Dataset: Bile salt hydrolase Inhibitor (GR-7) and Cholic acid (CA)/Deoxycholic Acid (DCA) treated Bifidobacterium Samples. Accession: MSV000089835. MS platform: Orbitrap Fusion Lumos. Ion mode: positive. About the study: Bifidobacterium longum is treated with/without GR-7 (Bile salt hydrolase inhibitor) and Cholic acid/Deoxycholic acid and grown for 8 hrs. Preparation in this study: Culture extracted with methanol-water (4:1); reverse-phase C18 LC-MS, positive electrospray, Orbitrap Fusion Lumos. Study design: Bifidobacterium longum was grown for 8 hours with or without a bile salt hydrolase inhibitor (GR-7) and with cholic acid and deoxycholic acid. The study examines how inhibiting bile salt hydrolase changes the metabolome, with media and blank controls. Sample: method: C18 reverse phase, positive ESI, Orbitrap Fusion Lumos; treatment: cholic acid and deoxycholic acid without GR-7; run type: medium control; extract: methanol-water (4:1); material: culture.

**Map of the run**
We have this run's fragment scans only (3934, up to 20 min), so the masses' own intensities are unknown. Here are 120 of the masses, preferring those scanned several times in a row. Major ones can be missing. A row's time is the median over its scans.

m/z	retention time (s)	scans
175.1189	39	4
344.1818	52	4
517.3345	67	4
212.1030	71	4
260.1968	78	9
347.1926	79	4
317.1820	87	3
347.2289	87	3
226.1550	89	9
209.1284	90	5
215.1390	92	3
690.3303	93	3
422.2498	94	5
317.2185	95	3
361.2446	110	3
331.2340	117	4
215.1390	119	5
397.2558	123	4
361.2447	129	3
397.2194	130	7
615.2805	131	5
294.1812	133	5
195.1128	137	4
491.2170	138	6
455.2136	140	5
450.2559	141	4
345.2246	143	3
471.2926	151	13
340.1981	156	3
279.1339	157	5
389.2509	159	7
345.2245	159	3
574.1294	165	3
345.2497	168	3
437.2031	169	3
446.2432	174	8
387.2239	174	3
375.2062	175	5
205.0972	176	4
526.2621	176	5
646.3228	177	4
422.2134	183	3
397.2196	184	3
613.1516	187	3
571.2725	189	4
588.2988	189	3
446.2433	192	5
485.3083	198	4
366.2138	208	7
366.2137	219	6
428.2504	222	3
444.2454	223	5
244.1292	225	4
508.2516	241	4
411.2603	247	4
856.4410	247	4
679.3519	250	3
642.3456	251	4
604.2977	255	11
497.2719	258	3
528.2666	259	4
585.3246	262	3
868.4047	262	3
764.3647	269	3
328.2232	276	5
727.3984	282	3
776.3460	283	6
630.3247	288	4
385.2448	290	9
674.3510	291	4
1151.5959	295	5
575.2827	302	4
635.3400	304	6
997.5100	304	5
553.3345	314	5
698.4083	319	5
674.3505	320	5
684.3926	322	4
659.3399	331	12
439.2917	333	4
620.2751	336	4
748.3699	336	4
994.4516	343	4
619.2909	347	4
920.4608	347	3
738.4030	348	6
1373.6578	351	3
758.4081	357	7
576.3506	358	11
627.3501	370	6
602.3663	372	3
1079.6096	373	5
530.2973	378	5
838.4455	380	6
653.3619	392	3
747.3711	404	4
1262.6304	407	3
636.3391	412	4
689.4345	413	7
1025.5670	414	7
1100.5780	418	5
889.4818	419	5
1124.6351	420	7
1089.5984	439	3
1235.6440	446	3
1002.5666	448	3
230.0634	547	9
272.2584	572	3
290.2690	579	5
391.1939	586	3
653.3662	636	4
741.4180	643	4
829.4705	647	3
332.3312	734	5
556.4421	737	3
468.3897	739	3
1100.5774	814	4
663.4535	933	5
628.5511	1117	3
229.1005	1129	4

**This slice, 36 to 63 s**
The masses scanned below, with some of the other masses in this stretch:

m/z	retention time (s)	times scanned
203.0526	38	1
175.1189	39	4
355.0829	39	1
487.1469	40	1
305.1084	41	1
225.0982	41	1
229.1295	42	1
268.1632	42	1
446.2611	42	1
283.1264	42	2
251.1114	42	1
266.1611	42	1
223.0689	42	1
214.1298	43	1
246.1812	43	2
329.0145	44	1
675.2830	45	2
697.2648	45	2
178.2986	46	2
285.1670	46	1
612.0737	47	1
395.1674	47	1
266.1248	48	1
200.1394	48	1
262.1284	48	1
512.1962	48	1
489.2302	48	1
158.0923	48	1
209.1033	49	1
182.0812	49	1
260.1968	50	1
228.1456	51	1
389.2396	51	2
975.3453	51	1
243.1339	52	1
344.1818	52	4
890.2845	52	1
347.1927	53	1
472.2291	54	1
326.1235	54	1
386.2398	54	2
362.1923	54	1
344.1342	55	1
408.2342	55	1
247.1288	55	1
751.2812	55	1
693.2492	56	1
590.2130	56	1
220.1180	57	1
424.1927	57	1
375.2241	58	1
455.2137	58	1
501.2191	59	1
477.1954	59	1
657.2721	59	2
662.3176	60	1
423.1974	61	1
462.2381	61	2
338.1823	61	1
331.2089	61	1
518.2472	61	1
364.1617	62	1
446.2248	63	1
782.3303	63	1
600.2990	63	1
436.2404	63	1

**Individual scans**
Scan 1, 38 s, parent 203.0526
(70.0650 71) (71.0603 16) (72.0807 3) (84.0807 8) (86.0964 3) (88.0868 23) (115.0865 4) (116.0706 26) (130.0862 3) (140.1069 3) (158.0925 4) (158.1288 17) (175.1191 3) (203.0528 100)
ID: Small ions: 71.0603 C3H7N2+.

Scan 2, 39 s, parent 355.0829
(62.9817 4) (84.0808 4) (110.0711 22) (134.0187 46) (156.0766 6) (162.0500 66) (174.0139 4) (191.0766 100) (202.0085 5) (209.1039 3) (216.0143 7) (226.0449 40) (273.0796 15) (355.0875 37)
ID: Small ions: 156.0766 C6H10N3O2+, 110.0711 C5H8N3+. Possible markers: 110.0711 (histidine immonium).

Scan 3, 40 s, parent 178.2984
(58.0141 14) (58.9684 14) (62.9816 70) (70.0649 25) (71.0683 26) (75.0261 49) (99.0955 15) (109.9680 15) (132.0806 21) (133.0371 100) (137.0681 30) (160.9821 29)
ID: Not annotated.

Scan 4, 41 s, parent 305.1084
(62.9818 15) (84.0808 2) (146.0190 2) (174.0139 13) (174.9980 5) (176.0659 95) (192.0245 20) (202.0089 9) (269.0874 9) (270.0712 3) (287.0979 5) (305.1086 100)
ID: Neutral losses: C5H7NO3 to 176.0659. Ranked ion formulas (unconfirmed): C12H22N2O3PS+, score 0.47.

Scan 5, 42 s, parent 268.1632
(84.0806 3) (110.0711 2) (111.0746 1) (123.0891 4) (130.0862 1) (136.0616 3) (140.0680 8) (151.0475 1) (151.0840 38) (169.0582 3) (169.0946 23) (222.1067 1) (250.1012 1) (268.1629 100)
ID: Tentatively Lysylvaline, CC(C)C(NC(=O)C(N)CCCCN)C(=O)O or a related isomer (C11H23N3O3, [M+Na]+). Confidence 0.58. Class: Carboxylic acids and derivatives.
Peak assignments:
84.0806 C5H10N+
110.0711 C5H8N3+
123.0891 C5H12N2Na+
140.0680 C5H11NNaO2+
151.0840 C6H12N2NaO+
169.0582 C5H10N2NaO3+
169.0946 C6H14N2NaO2+
268.1629 C11H23N3NaO3+ precursor
Possible structures for C11H23N3O3 [M+Na]+ (probability):
Lysylvaline, CC(C)C(NC(=O)C(N)CCCCN)C(=O)O (0.22)
none of these (0.78)

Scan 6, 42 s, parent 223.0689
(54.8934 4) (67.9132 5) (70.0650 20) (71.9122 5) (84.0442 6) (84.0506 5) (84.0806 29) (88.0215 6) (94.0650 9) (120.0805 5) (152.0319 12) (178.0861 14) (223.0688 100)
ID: Small ions: 94.0650 C6H8N+, 84.0806 C5H10N+, 84.0442 C4H6NO+, 70.0650 C4H8N+. Possible markers: 84.0806 (lysine or pipecolate immonium), 84.0442 (glutamate or glutamine fragment), 70.0650 (proline immonium).

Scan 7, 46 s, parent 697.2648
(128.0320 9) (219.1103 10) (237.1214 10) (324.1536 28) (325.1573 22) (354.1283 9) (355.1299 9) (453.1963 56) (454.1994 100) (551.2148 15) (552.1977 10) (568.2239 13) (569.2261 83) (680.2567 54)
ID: C27H42N6NaO14+; most likely C27H42N6O14 as [M+Na]+. No structure assigned. A better scan would help confirm this. Confidence 0.90.
Peak assignments:
128.0320 C3H7NNaO3+
219.1103 C10H16N2NaO2+
237.1214 C10H18N2NaO3+
325.1573 C22H19N3+•
569.2261 C19H38N4NaO14+

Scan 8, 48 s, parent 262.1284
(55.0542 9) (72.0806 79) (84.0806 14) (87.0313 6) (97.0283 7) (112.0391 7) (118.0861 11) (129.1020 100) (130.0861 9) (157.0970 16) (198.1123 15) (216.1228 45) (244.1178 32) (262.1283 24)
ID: Tentative composition C11H20NO6+. This spectrum alone may not be enough to confirm it. Confidence 0.80.
Peak assignments:
55.0542 C4H7+
72.0806 C4H10N+
84.0806 C5H10N+
97.0283 C5H5O2+
112.0391 C5H6NO2+
118.0861 C5H12NO2+
130.0861 C6H12NO2+
198.1123 C10H16NO3+
216.1228 C10H18NO4+
244.1178 C11H18NO5+
262.1283 C11H20NO6+ precursor
Possible structures for C11H21NO7 [M+H-H2O]+ (probability):
N-(1-Deoxy-1-fructosyl)valine, CC(C)C(NCC1(O)OC(CO)C(O)C1O)C(=O)O (0.11)
CC(C)C(NCC(=O)C(O)C(O)C(O)CO)C(=O)O (0.07)
N-(1-deoxy-fructopyranos-1-yl)-valine betaine, CC(C)C(NCC1(O)OCC(O)C(O)C1O)C(=O)O (0.03)
none of these (0.79)

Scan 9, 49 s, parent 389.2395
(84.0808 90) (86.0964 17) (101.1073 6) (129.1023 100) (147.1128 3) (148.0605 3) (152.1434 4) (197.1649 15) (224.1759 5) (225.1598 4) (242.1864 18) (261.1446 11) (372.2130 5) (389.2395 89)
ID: Tentatively Lys-Ile-Glu, CCC(C)C(NC(=O)C(N)CCCCN)C(=O)NC(CCC(=O)O)C(=O)O or a related isomer (C17H32N4O6, [M+H]+). Confidence 0.50. Class: Polypeptides.
Peak assignments:
84.0808 C5H10N+
86.0964 C5H12N+
101.1073 C5H13N2+
129.1023 C6H13N2O+
197.1649 C11H21N2O+
224.1759 C12H22N3O+
225.1598 C12H21N2O2+
242.1864 C12H24N3O2+
261.1446 C11H21N2O5+
372.2130 C17H30N3O6+
389.2395 C17H33N4O6+ precursor
Possible structures for C17H32N4O6 [M+H]+ (probability):
Lys-Ile-Glu, CCC(C)C(NC(=O)C(N)CCCCN)C(=O)NC(CCC(=O)O)C(=O)O (0.30)
Lys-Leu-Glu, CC(C)CC(NC(=O)C(N)CCCCN)C(=O)NC(CCC(=O)O)C(=O)O (0.11)
none of these (0.59)

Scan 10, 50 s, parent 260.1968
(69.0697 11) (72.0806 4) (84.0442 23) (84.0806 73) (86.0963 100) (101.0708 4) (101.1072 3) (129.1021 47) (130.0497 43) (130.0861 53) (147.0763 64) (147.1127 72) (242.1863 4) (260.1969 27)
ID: C12H26N3O3+; most likely C12H25N3O3 as [M+H]+. No structure assigned. Confidence 0.98. Class: Carboxylic acids and derivatives.
Peak assignments:
69.0697 C5H9+
72.0806 C4H10N+
84.0442 C4H6NO+
84.0806 C5H10N+
86.0963 C5H12N+
129.1021 C6H13N2O+
130.0497 C5H8NO3+
130.0861 C6H12NO2+
147.0763 C5H11N2O3+
147.1127 C6H15N2O2+
260.1969 C12H26N3O3+ precursor
Possible structures for C12H25N3O3 [M+H]+ (probability):
Lysyl-Isoleucine, CCC(C)C(NC(=O)C(N)CCCCN)C(=O)O (0.09)
isoleucyl-lysine, CCC(C)C(N)C(=O)NC(CCCCN)C(=O)O (0.05)
H-Lys-Leu-OH, CC(C)CC(NC(=O)C(N)CCCCN)C(=O)O (0.05)
6-amino-2-(2-aminohexanoylamino)hexanoic acid, CCCCC(N)C(=O)NC(CCCCN)C(=O)O (0.03)
none of these (0.78)

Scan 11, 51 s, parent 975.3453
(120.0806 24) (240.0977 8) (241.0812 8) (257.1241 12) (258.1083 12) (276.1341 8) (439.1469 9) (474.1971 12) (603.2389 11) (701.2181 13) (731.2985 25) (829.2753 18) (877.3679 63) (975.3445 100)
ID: Neutral losses: H3PO4 to 877.3679. Small ions: 120.0806 C8H10N+. Possible markers: 120.0806 (phenylalanine immonium).

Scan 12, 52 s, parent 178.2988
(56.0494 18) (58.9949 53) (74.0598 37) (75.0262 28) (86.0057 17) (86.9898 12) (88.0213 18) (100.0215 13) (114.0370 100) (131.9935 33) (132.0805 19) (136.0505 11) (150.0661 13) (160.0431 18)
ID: No annotation.

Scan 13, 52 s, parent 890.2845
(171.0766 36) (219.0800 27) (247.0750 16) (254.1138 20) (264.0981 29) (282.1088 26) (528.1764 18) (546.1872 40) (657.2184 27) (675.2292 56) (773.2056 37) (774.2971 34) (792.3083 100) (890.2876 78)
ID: Neutral losses: H3PO4 to 792.3083. Small ions: 171.0766 C7H11N2O3+.

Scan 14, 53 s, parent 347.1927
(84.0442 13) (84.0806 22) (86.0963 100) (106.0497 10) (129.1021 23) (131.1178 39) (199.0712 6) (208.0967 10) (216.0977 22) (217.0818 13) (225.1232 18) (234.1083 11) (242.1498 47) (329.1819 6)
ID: Tentatively Ile-Gln-Ser, CCC(C)C(N)C(=O)NC(CCC(N)=O)C(=O)NC(CO)C(=O)O or a related isomer (C14H26N4O6, [M+H]+). Confidence 0.51. Class: Polypeptides.
Peak assignments:
84.0442 C4H6NO+
84.0806 C5H10N+
86.0963 C5H12N+
106.0497 C3H8NO3+
129.1021 C6H13N2O+
131.1178 C6H15N2O+
199.0712 C8H11N2O4+
208.0967 C11H14NO3+
216.0977 C8H14N3O4+
217.0818 C8H13N2O5+
225.1232 C11H17N2O3+
234.1083 C8H16N3O5+
242.1498 C11H20N3O3+
329.1819 C14H25N4O5+
Possible structures for C14H26N4O6 [M+H]+ (probability):
Ile-Gln-Ser, CCC(C)C(N)C(=O)NC(CCC(N)=O)C(=O)NC(CO)C(=O)O (0.20)
Leu-Gln-Ser, CC(C)CC(N)C(=O)NC(CCC(N)=O)C(=O)NC(CO)C(=O)O (0.12)
none of these (0.68)

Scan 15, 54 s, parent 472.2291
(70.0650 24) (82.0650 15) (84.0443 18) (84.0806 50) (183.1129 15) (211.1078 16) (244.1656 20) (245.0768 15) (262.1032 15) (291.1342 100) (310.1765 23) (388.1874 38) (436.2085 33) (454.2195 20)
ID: Neutral losses: H2O to 454.2195, 2 H2O to 436.2085, C6H10O5 to 310.1765. Small ions: 84.0806 C5H10N+, 84.0443 C4H6NO+, 82.0650 C5H8N+, 70.0650 C4H8N+. Possible markers: 84.0806 (lysine or pipecolate immonium), 84.0443 (glutamate or glutamine fragment), 70.0650 (proline immonium). Ranked ion formulas (unconfirmed): C21H34N3O9+, score 0.40.

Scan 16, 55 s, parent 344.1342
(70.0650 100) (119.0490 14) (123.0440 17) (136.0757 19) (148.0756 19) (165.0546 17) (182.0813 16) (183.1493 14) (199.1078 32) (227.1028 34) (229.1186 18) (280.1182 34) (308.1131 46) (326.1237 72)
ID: Tentatively N-Fructosyl tyrosine, O=C(O)C(Cc1ccc(O)cc1)NCC1(O)OC(CO)C(O)C1O or a related isomer (C15H21NO8, [M+H]+). Confidence 0.66.
Peak assignments:
70.0650 C4H8N+
119.0490 C8H7O+
123.0440 C7H7O2+
136.0757 C8H10NO+
148.0756 C9H10NO+
165.0546 C9H9O3+
182.0813 C9H12NO3+
280.1182 C14H18NO5+
308.1131 C15H18NO6+
326.1237 C15H20NO7+
Possible structures for C15H21NO8 [M+H]+ (probability):
N-Fructosyl tyrosine, O=C(O)C(Cc1ccc(O)cc1)NCC1(O)OC(CO)C(O)C1O (0.13)
N-(1-deoxy-fructopyranos-1-yl)-tyrosine betaine, O=C(O)C(Cc1ccc(O)cc1)NCC1(O)OCC(O)C(O)C1O (0.06)
O=C(O)C(Cc1ccc(O)cc1)NC1(CO)OC(CO)C(O)C1O (0.05)
O=C(O)C(Cc1ccc(O)cc1)NCC(=O)C(O)C(O)C(O)CO (0.03)
none of these (0.73)

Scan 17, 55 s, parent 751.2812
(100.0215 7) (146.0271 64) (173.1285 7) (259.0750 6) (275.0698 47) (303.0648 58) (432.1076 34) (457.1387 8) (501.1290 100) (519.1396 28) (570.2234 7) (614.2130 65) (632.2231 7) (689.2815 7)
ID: Small ions: 173.1285 C8H17N2O2+.

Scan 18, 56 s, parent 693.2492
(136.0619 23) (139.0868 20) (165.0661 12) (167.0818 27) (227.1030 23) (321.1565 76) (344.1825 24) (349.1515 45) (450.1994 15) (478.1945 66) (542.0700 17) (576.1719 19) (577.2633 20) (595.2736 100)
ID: Tentative composition C26H42N6O14P+. Confidence 0.55.
Peak assignments:
136.0619 C5H6N5+
139.0868 C7H11N2O+
165.0661 C8H9N2O2+
167.0818 C8H11N2O2+
344.1825 C13H31NO7P+
349.1515 C14H26N2O6P+
478.1945 C19H33N3O9P+
577.2633 C24H42N4O10P+
595.2736 C26H39N6O10+
Possible structures for C26H41N6O14P [M+H]+ (probability):
CC(NC(=O)C1CCC(=O)N1)C(=O)NC(COP(=O)(O)O)C(=O)N1CCCC1C(=O)NC(CCC(=O)O)C(=O)NC(C(=O)O)C(C)C (in silico) (0.13)
none of these (0.87)

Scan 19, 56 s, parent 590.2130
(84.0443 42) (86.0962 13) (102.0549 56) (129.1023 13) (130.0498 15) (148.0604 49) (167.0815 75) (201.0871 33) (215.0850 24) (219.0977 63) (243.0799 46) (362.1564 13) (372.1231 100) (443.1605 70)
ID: C23H36N5O11S+; most likely C23H35N5O11S as [M+H]+. No structure assigned. Confidence 0.93. Class: Polypeptides. A better scan would help confirm this.
Peak assignments:
84.0443 C4H6NO+
86.0962 C5H12N+
102.0549 C4H8NO2+
129.1023 C6H13N2O+
130.0498 C5H8NO3+
148.0604 C5H10NO4+
167.0815 C8H11N2O2+
201.0871 C8H13N2O4+
219.0977 C8H15N2O5+
362.1564 C14H24N3O8+
372.1231 C15H22N3O6S+
Possible structures for C23H35N5O11S [M+H]+ (probability):
CSCCC(NC(=O)C1CCC(=O)N1)C(=O)NC(CCC(=O)O)C(=O)NC(C)C(=O)NC(CCC(=O)O)C(=O)O (in silico) (0.21)
none of these (0.79)

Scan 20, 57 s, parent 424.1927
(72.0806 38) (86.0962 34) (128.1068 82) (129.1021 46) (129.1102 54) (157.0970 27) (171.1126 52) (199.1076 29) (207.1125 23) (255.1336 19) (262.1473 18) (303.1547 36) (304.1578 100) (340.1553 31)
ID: Small ions: 171.1126 C8H15N2O2+, 157.0970 C7H13N2O2+, 129.1021 C6H13N2O+, 128.1068 C7H14NO+, 86.0962 C5H12N+, 72.0806 C4H10N+. Possible markers: 86.0962 (leucine or isoleucine immonium).

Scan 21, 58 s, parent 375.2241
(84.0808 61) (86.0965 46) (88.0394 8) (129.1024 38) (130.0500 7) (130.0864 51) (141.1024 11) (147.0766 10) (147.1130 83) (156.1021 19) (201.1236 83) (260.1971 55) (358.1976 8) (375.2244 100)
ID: Tentatively aspartylisoleucyllysine, CCC(C)C(NC(=O)C(N)CC(=O)O)C(=O)NC(CCCCN)C(=O)O or a related isomer (C16H30N4O6, [M+H]+). Confidence 0.52.
Peak assignments:
84.0808 C5H10N+
86.0965 C5H12N+
88.0394 C3H6NO2+
129.1024 C6H13N2O+
130.0500 C5H8NO3+
130.0864 C6H12NO2+
141.1024 C7H13N2O+
147.0766 C5H11N2O3+
147.1130 C6H15N2O2+
156.1021 C8H14NO2+
201.1236 C9H17N2O3+
260.1971 C12H26N3O3+
358.1976 C16H28N3O6+
375.2244 C16H31N4O6+ precursor
Possible structures for C16H30N4O6 [M+H]+ (probability):
aspartylisoleucyllysine, CCC(C)C(NC(=O)C(N)CC(=O)O)C(=O)NC(CCCCN)C(=O)O (0.06)
aspartylleucyllysine, CC(C)CC(NC(=O)C(N)CC(=O)O)C(=O)NC(CCCCN)C(=O)O (0.04)
none of these (0.90)

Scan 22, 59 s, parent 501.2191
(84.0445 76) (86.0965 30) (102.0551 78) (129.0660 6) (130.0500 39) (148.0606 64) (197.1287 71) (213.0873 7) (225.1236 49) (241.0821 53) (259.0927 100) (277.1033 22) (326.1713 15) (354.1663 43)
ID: C21H33N4O10+; most likely C21H32N4O10 as [M+H]+. No structure assigned. Confidence 0.87.
Peak assignments:
84.0445 C4H6NO+
86.0965 C5H12N+
102.0551 C4H8NO2+
129.0660 C5H9N2O2+
130.0500 C5H8NO3+
148.0606 C5H10NO4+
197.1287 C10H17N2O2+
213.0873 C9H13N2O4+
225.1236 C11H17N2O3+
241.0821 C10H13N2O5+
259.0927 C10H15N2O6+
277.1033 C10H17N2O7+
326.1713 C15H24N3O5+
354.1663 C16H24N3O6+
Possible structures for C21H32N4O10 [M+H]+ (probability):
CC(C)CC(NC(=O)C1CCC(=O)N1)C(=O)NC(CCC(=O)O)C(=O)NC(CCC(=O)O)C(=O)O (in silico) (0.13)
CCC(C)C(NC(=O)C1CCC(=O)N1)C(=O)NC(CCC(=O)O)C(=O)NC(CCC(=O)O)C(=O)O (in silico) (0.05)
none of these (0.82)

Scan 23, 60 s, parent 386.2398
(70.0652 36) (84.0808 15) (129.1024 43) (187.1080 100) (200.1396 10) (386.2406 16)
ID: C17H32N5O5+; most likely C17H31N5O5 as [M+H]+. No structure assigned. Confidence 1.00.
Peak assignments:
70.0652 C4H8N+
84.0808 C5H10N+
129.1024 C6H13N2O+
187.1080 C8H15N2O3+
200.1396 C9H18N3O2+
386.2406 C17H32N5O5+ precursor
Possible structures for C17H31N5O5 [M+H]+ (probability):
CC(NC(=O)C1CCCN1C(=O)C(C)NC(=O)C(N)CCCCN)C(=O)O (in silico) (0.14)
CC(N)C(=O)NC(CCCCN)C(=O)N1CCCC1C(=O)NC(C)C(=O)O (in silico) (0.03)
none of these (0.83)

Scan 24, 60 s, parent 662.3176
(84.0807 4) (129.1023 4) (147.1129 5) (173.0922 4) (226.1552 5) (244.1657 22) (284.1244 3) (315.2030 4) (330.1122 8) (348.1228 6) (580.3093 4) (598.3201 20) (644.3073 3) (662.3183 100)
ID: C27H48N7O10S+; most likely C27H47N7O10S as [M+H]+. No structure assigned. Confidence 0.94. Class: Polypeptides.
Peak assignments:
84.0807 C5H10N+
129.1023 C6H13N2O+
147.1129 C6H15N2O2+
173.0922 C7H13N2O3+
226.1552 C11H20N3O2+
244.1657 C11H22N3O3+
315.2030 C14H27N4O4+
580.3093 C26H42N7O8+
598.3201 C26H44N7O9+
644.3073 C27H46N7O9S+
662.3183 C27H48N7O10S+ precursor
Possible structures for C27H47N7O10S [M+H]+ (probability):
CC(NC(=O)C(N)CCC(=O)O)C(=O)NC(CCS(C)=O)C(=O)NC(C)C(=O)N1CCCC1C(=O)NC(CCCCN)C(=O)O (in silico) (0.17)
none of these (0.83)

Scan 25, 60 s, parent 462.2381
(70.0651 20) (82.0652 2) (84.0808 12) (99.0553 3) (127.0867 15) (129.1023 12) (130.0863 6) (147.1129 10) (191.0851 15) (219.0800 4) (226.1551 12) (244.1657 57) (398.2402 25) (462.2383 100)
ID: C19H36N5O6S+; most likely C19H35N5O6S as [M+H]+. No structure assigned. Confidence 0.94.
Peak assignments:
70.0651 C4H8N+
82.0652 C5H8N+
84.0808 C5H10N+
99.0553 C4H7N2O+
127.0867 C6H11N2O+
129.1023 C6H13N2O+
130.0863 C6H12NO2+
147.1129 C6H15N2O2+
226.1551 C11H20N3O2+
244.1657 C11H22N3O3+
398.2402 C18H32N5O5+
462.2383 C19H36N5O6S+ precursor
Possible structures for C19H35N5O6S [M+H]+ (probability):
CC(NC(=O)C(N)CCS(C)=O)C(=O)N1CCCC1C(=O)NC(CCCCN)C(=O)O (in silico) (0.13)
none of these (0.87)

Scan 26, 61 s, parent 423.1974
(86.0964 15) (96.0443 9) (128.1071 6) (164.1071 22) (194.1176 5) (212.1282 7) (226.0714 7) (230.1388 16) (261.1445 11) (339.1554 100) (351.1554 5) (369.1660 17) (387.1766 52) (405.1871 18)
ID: C17H31N2O10+; most likely C17H30N2O10 as [M+H]+. No structure assigned. Confidence 0.98. Class: Carboxylic acids and derivatives.
Peak assignments:
86.0964 C5H12N+
96.0443 C5H6NO+
128.1071 C7H14NO+
164.1071 C10H14NO+
194.1176 C11H16NO2+
212.1282 C11H18NO3+
226.0714 C10H12NO5+
230.1388 C11H20NO4+
261.1445 C11H21N2O5+
339.1554 C16H23N2O6+
351.1554 C17H23N2O6+
369.1660 C17H25N2O7+
387.1766 C17H27N2O8+
405.1871 C17H29N2O9+
Possible structures for C17H30N2O10 [M+H]+ (probability):
CC(C)CC(NCC(=O)C(O)C(O)C(O)CO)C(=O)NC(CCC(=O)O)C(=O)O (in silico) (0.14)
N-Fructosyl isoleucylglutamate, CCC(C)C(NCC1(O)OCC(O)C(O)C1O)C(=O)NC(CCC(=O)O)C(=O)O (0.05)
CCC(C)C(NCC(=O)C(O)C(O)C(O)CO)C(=O)NC(CCC(=O)O)C(=O)O (in silico) (0.03)
none of these (0.78)

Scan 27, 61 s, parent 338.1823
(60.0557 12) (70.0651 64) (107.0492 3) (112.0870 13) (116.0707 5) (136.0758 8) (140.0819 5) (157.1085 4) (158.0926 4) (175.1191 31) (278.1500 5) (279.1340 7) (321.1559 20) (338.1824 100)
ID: Tentatively Arginyltyrosine, N=C(N)NCCCC(N)C(=O)NC(Cc1ccc(O)cc1)C(=O)O or a related isomer (C15H23N5O4, [M+H]+). Confidence 0.51. Class: Carboxylic acids and derivatives.
Peak assignments:
70.0651 C4H8N+
107.0492 C7H7O+
112.0870 C5H10N3+
116.0707 C5H10NO2+
136.0758 C8H10NO+
140.0819 C6H10N3O+
157.1085 C6H13N4O+
158.0926 C6H12N3O2+
175.1191 C6H15N4O2+
278.1500 C14H20N3O3+
279.1340 C14H19N2O4+
321.1559 C15H21N4O4+
338.1824 C15H24N5O4+ precursor
Possible structures for C15H23N5O4 [M+H]+ (probability):
Arginyltyrosine, N=C(N)NCCCC(N)C(=O)NC(Cc1ccc(O)cc1)C(=O)O (0.25)
Kyotorphin, N=C(N)NCCCC(NC(=O)C(N)Cc1ccc(O)cc1)C(=O)O (0.10)
none of these (0.65)

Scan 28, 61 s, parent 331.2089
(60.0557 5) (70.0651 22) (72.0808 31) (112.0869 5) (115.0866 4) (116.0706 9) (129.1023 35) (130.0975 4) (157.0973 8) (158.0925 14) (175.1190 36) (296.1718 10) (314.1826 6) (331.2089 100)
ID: Tentatively glycylvalylarginine, CC(C)C(NC(=O)CN)C(=O)NC(CCCN=C(N)N)C(=O)O or a related isomer (C13H26N6O4, [M+H]+). Confidence 0.52. Class: Polypeptides.
Peak assignments:
70.0651 C4H8N+
72.0808 C4H10N+
112.0869 C5H10N3+
115.0866 C5H11N2O+
116.0706 C5H10NO2+
129.1023 C6H13N2O+
130.0975 C5H12N3O+
157.0973 C7H13N2O2+
158.0925 C6H12N3O2+
175.1190 C6H15N4O2+
296.1718 C13H22N5O3+
314.1826 C13H24N5O4+
331.2089 C13H27N6O4+ precursor

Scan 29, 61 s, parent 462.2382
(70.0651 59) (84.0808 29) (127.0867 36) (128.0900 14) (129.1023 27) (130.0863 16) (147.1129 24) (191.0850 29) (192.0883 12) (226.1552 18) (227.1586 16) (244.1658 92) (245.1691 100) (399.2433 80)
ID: C19H36N5O6S+; most likely C19H35N5O6S as [M+H]+. No structure assigned. Confidence 0.93. Class: Polypeptides.
Peak assignments:
70.0651 C4H8N+
84.0808 C5H10N+
127.0867 C6H11N2O+
129.1023 C6H13N2O+
130.0863 C6H12NO2+
147.1129 C6H15N2O2+
226.1552 C11H20N3O2+
244.1658 C11H22N3O3+

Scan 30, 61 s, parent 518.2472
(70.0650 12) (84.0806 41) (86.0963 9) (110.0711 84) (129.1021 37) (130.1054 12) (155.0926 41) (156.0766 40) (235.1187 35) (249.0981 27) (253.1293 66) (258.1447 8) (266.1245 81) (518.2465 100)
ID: C22H32N9O6+; most likely C22H31N9O6 as [M+H]+. No structure assigned. Confidence 0.98. Class: Carboxylic acids and derivatives.
Peak assignments:
70.0650 C4H8N+
84.0806 C5H10N+
86.0963 C5H12N+
110.0711 C5H8N3+
129.1021 C6H13N2O+
155.0926 C6H11N4O+
156.0766 C6H10N3O2+
235.1187 C11H15N4O2+
249.0981 C11H13N4O3+
253.1293 C11H17N4O3+
258.1447 C11H20N3O4+
266.1245 C11H16N5O3+
518.2465 C22H32N9O6+ precursor
Possible structures for C22H31N9O6 [M+H]+ (probability):
NC(=O)CCC(NC(=O)C(N)Cc1cnc[nH]1)C(=O)N1CCCC1C(=O)NC(Cc1cnc[nH]1)C(=O)O (in silico) (0.21)
none of these (0.79)

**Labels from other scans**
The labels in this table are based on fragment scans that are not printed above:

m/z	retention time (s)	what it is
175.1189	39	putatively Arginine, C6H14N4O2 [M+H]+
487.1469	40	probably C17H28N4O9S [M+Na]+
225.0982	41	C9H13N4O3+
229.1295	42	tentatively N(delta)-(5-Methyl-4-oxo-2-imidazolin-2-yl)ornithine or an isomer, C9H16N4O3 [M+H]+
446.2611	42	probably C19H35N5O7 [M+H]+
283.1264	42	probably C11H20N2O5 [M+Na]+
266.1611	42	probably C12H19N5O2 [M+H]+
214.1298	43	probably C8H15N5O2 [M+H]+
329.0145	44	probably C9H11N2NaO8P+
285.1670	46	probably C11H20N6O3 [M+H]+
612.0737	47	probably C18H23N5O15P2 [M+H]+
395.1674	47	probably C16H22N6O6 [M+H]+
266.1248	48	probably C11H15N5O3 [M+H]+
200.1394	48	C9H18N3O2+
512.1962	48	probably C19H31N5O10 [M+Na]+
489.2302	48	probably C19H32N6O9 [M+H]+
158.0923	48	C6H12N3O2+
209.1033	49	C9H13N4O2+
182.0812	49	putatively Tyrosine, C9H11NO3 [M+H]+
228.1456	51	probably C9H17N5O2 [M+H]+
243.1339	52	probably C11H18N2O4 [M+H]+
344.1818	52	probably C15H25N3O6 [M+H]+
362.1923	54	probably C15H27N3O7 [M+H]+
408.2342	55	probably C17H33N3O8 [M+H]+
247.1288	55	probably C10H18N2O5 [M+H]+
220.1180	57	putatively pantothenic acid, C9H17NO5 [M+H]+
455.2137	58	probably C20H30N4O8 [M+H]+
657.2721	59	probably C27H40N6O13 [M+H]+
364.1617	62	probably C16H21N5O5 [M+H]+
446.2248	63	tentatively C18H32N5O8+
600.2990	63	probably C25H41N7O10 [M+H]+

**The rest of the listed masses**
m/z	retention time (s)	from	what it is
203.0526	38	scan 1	unlabelled
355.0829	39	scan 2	unlabelled
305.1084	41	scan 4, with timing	probably [M+2Na-H]+ of the molecule that gives 283.1264 (C11H20N2O5)
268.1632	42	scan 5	tentatively Lysylvaline or an isomer, C11H23N3O3 [M+Na]+
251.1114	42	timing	probably [M+Na]+ of the molecule that gives 229.1295 (C9H16N4O3)
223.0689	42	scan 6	unlabelled
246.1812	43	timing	probably [M+H]+ of the molecule that gives 268.1632 (tentatively Lysylvaline or an isomer)
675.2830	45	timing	probably [M+H]+ of the molecule that gives 697.2648 (C27H42N6O14)
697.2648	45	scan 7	probably C27H42N6O14 [M+Na]+
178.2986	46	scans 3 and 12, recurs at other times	unlabelled (perhaps background, or a peak's tail)
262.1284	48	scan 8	tentatively C11H20NO6+
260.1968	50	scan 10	probably C12H25N3O3 [M+H]+
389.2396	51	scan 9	tentatively Lys-Ile-Glu or an isomer, C17H32N4O6 [M+H]+
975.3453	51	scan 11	unlabelled
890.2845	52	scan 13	unlabelled
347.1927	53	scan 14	tentatively Ile-Gln-Ser or an isomer, C14H26N4O6 [M+H]+
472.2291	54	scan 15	unlabelled
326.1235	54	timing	probably [M+H-H2O]+ of the molecule that gives 344.1342 (tentatively N-Fructosyl tyrosine or an isomer)
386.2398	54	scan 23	probably C17H31N5O5 [M+H]+
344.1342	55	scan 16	tentatively N-Fructosyl tyrosine or an isomer, C15H21NO8 [M+H]+
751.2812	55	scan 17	unlabelled
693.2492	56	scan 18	tentatively C26H42N6O14P+
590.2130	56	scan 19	probably C23H35N5O11S [M+H]+
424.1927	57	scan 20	unlabelled
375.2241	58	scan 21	tentatively aspartylisoleucyllysine or an isomer, C16H30N4O6 [M+H]+
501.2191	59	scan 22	probably C21H32N4O10 [M+H]+
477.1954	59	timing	probably [M+Na]+ of the molecule that gives 455.2137 (C20H30N4O8)
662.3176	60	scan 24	probably C27H47N7O10S [M+H]+
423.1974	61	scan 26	probably C17H30N2O10 [M+H]+
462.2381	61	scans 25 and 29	probably C19H35N5O6S [M+H]+
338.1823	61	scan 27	tentatively Arginyltyrosine or an isomer, C15H23N5O4 [M+H]+
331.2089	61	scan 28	tentatively glycylvalylarginine or an isomer, C13H26N6O4 [M+H]+
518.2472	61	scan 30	probably C22H31N9O6 [M+H]+
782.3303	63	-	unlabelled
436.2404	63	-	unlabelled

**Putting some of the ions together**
- At 42 s, 2 masses probably come from one molecule, tentatively N(delta)-(5-Methyl-4-oxo-2-imidazolin-2-yl)ornithine or an isomer (C9H16N4O3): 229.1295 [M+H]+ and 251.1114 [M+Na]+.
- At 42 s, 2 masses probably come from one molecule, tentatively Lysylvaline or an isomer (C11H23N3O3): 268.1632 [M+Na]+ and 246.1812 [M+H]+.
- At 42 s, 2 masses probably come from one molecule, C11H20N2O5: 283.1264 [M+Na]+ and 305.1084 [M+2Na-H]+.
- At 45 s, 2 masses probably come from one molecule, C27H42N6O14: 697.2648 [M+Na]+ and 675.2830 [M+H]+.
- At 55 s, 2 masses probably come from one molecule, tentatively N-Fructosyl tyrosine or an isomer (C15H21NO8): 344.1342 [M+H]+ and 326.1235 [M+H-H2O]+.
- At 58 s, 2 masses probably come from one molecule, C20H30N4O8: 455.2137 [M+H]+ and 477.1954 [M+Na]+.